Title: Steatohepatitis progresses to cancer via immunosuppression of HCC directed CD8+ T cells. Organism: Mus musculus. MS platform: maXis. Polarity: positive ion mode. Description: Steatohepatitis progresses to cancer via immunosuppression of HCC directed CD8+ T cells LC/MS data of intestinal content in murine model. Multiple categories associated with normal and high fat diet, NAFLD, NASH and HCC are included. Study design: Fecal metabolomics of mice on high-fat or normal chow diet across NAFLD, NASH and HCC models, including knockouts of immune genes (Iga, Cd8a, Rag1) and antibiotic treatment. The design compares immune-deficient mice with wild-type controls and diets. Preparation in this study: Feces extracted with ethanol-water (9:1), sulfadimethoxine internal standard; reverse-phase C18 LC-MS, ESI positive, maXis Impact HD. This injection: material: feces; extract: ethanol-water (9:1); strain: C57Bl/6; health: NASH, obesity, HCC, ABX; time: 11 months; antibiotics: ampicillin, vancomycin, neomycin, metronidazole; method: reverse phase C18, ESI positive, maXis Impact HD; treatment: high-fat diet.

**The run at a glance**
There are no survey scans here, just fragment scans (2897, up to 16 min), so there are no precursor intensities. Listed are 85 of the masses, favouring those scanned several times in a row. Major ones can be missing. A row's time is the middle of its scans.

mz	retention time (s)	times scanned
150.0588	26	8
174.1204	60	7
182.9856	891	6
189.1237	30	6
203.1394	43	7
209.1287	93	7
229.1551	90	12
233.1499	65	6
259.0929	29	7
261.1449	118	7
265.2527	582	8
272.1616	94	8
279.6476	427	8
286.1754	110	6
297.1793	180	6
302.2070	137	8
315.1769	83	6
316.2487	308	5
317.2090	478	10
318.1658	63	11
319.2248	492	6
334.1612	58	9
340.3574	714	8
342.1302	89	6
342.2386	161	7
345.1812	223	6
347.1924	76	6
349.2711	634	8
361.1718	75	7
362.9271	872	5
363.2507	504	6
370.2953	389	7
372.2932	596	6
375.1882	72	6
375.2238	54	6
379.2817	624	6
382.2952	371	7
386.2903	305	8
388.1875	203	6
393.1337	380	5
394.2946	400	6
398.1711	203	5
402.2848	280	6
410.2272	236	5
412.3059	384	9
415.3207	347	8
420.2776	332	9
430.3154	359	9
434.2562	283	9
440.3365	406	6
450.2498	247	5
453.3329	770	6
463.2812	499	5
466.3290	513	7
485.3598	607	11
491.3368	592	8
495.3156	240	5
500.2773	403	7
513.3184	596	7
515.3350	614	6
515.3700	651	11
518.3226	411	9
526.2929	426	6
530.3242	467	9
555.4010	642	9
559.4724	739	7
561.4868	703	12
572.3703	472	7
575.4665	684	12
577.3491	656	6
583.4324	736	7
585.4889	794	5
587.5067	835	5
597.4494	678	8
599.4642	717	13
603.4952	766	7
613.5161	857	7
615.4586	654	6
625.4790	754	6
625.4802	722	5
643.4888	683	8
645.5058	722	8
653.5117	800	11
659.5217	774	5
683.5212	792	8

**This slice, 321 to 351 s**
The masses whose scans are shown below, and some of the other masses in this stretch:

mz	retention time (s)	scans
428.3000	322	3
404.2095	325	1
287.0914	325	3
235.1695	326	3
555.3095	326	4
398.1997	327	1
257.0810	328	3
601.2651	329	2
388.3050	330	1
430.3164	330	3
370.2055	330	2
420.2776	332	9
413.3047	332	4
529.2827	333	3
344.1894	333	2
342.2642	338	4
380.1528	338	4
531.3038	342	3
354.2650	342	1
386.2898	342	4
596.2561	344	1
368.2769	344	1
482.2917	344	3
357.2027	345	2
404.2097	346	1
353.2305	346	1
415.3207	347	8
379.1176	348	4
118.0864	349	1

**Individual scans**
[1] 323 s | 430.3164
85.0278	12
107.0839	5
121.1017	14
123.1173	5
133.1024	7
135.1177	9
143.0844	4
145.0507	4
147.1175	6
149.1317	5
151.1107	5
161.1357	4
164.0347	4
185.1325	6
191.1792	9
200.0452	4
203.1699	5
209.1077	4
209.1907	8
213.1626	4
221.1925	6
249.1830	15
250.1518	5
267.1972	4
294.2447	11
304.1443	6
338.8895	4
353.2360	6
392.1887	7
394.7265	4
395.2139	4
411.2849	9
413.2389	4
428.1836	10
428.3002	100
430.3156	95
Ion formula C23H44NO6+; adduct and structure open. A better scan would help confirm this.

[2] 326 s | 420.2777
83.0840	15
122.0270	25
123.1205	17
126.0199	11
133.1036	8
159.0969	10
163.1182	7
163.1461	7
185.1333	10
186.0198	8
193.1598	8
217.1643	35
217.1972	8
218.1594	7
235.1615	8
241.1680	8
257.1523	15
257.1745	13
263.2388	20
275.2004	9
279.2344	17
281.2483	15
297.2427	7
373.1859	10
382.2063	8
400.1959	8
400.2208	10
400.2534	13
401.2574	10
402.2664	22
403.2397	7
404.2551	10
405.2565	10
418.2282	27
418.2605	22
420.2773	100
Ion formula probably C21H42NO5S+. A better scan would help confirm this.

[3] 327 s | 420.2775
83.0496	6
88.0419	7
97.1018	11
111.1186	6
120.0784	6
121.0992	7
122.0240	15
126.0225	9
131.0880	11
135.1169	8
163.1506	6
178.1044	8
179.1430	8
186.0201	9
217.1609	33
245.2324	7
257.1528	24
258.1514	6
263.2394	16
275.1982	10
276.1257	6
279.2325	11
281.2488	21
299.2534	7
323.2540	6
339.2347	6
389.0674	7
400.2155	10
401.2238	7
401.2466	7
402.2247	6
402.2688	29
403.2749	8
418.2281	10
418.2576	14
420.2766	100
Ion formula probably C21H42NO5S+. A better scan would help confirm this.

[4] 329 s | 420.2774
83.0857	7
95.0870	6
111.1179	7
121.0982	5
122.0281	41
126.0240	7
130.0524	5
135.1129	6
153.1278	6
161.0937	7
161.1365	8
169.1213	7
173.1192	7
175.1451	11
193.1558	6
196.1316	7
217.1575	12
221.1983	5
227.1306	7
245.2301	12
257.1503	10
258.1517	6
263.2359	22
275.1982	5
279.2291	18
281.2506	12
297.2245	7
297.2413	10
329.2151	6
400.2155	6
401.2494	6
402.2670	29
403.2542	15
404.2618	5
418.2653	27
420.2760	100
Ion formula probably C21H42NO5S+. A better scan would help confirm this.

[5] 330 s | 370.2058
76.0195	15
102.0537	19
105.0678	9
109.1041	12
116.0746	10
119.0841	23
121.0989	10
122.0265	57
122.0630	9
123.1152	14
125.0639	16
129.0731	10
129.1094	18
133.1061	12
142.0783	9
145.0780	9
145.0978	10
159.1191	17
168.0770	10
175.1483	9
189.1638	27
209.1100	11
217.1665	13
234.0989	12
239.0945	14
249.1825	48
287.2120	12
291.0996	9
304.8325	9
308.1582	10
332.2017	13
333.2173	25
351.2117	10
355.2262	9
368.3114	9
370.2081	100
Fragments with one fitting formula: 168.0770 C7H10N3O2+.

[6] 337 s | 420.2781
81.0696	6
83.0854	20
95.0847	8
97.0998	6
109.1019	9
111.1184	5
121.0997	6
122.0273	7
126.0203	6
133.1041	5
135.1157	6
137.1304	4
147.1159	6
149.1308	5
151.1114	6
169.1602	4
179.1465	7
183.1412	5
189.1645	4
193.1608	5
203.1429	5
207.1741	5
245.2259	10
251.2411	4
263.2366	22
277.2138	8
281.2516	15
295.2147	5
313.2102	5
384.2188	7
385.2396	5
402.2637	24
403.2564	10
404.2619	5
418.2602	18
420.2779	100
Ion formula probably C21H42NO5S+. A better scan would help confirm this.

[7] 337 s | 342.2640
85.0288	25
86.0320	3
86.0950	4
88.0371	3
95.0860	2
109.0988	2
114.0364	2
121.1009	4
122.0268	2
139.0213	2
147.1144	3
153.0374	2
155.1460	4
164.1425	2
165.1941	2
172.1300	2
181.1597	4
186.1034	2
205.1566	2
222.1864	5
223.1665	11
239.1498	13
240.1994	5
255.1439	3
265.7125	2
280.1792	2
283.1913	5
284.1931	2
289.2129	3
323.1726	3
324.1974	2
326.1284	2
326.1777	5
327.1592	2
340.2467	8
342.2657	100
Ion formula C19H36NO4+; adduct and structure open. A better scan would help confirm this.

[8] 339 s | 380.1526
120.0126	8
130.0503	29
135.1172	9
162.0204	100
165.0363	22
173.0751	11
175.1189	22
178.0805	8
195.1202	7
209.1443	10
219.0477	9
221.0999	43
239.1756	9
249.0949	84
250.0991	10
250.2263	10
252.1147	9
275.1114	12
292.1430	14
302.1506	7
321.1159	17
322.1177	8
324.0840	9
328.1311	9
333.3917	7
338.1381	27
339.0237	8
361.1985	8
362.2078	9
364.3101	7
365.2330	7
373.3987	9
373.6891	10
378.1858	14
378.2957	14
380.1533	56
Fragments with one fitting formula: 135.1172 C10H15+, 130.0503 C5H8NO3+.

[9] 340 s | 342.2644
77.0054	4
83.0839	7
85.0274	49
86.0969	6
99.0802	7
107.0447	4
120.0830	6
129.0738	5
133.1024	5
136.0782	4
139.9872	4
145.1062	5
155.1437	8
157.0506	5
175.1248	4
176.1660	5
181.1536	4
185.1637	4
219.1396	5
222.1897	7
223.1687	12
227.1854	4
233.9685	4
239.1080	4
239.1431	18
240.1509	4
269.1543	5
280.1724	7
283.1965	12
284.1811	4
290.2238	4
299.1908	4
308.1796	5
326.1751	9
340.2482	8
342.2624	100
Ion formula C19H36NO4+; adduct and structure open. A better scan would help confirm this.

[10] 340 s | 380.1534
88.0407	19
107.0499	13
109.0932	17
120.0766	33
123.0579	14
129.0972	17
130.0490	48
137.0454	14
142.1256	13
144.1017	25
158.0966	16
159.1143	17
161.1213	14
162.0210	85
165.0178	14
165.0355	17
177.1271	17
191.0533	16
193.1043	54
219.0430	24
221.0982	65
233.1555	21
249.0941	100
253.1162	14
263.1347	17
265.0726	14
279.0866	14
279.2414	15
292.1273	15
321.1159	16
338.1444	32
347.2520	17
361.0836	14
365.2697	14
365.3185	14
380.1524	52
Fragments with one fitting formula: 165.0178 C8H5O4+, 158.0966 C11H12N+, 144.1017 C7H14NO2+, 137.0454 C5H5N4O+.

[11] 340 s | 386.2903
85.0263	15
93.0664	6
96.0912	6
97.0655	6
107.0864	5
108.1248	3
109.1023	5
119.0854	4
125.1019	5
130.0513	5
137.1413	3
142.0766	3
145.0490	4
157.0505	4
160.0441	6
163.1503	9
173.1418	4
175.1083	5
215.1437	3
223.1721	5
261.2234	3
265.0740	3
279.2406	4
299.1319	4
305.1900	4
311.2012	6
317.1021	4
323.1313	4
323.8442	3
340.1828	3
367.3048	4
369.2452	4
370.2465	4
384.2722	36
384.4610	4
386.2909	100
Ion formula probably C21H40NO5+. A better scan would help confirm this.

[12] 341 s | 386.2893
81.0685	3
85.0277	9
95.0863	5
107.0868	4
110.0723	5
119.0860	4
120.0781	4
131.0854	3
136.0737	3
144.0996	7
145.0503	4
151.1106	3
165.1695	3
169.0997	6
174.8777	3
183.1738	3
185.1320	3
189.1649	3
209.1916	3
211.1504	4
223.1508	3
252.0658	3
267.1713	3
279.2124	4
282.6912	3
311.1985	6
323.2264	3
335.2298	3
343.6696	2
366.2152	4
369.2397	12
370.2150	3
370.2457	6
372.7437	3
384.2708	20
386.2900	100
Ion formula probably C21H40NO5+. A better scan would help confirm this.

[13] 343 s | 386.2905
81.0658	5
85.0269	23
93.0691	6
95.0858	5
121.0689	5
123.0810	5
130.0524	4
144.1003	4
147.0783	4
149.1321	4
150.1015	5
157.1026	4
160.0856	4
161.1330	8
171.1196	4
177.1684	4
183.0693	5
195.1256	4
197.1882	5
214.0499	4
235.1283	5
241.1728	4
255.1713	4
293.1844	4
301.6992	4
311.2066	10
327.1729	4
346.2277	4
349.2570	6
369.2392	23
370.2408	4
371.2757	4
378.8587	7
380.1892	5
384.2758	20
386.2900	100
Ion formula probably C21H40NO5+. A better scan would help confirm this.

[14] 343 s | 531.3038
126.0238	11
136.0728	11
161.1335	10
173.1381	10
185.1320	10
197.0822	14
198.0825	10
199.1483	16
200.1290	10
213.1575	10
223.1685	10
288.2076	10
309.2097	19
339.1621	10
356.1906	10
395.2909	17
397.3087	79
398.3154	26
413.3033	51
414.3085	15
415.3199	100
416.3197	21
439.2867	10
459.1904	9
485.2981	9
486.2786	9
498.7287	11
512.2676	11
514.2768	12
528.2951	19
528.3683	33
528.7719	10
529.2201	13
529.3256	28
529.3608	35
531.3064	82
Precursor loses NH3 to 514.2768.

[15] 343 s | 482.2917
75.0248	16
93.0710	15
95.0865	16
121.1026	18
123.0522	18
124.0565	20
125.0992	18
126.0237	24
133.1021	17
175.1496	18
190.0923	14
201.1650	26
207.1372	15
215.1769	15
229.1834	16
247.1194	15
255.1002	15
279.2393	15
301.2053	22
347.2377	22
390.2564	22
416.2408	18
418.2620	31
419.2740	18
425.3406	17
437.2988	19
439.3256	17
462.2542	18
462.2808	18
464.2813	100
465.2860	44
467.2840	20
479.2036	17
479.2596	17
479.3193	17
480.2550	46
Precursor loses H2O to 464.2813.

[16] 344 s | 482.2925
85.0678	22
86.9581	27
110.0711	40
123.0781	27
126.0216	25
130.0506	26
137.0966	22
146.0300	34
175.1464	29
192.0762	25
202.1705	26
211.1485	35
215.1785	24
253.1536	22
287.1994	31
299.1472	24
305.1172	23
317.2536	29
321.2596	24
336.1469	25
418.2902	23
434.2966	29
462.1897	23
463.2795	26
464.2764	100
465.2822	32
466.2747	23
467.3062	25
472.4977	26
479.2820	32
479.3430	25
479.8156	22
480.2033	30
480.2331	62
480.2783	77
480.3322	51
Fragments with one fitting formula: 110.0711 C5H8N3+. Possible markers: 110.0711 (histidine immonium).

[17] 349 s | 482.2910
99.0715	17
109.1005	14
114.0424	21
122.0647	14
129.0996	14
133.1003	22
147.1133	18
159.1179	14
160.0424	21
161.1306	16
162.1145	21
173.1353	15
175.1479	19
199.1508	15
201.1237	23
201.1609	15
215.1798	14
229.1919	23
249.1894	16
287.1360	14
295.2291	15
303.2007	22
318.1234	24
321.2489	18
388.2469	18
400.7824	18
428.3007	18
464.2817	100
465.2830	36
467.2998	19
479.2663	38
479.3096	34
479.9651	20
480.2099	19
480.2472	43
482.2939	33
Precursor loses H2O to 464.2817. Fragments with one fitting formula: 147.1133 C6H15N2O2+.

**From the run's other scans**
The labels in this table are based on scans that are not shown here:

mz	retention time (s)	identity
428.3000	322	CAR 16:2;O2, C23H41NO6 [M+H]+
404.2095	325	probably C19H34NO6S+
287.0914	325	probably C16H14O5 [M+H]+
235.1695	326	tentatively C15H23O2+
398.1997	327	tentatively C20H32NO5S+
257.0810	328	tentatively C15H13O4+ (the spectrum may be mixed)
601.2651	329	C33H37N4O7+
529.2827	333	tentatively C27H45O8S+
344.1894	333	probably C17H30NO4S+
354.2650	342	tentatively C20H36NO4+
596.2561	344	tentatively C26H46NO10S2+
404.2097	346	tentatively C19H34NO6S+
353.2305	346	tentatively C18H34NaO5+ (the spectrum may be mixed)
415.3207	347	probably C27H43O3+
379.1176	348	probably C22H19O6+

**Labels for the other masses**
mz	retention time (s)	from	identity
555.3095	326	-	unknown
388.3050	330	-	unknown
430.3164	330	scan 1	probably C23H44NO6+
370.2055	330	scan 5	unknown
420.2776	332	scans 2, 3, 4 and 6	tentatively C21H42NO5S+
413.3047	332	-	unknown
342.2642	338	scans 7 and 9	probably C19H36NO4+
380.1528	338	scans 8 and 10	unknown
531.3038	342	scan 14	unknown
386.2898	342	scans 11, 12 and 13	tentatively C21H40NO5+
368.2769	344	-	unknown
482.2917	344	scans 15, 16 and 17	unknown
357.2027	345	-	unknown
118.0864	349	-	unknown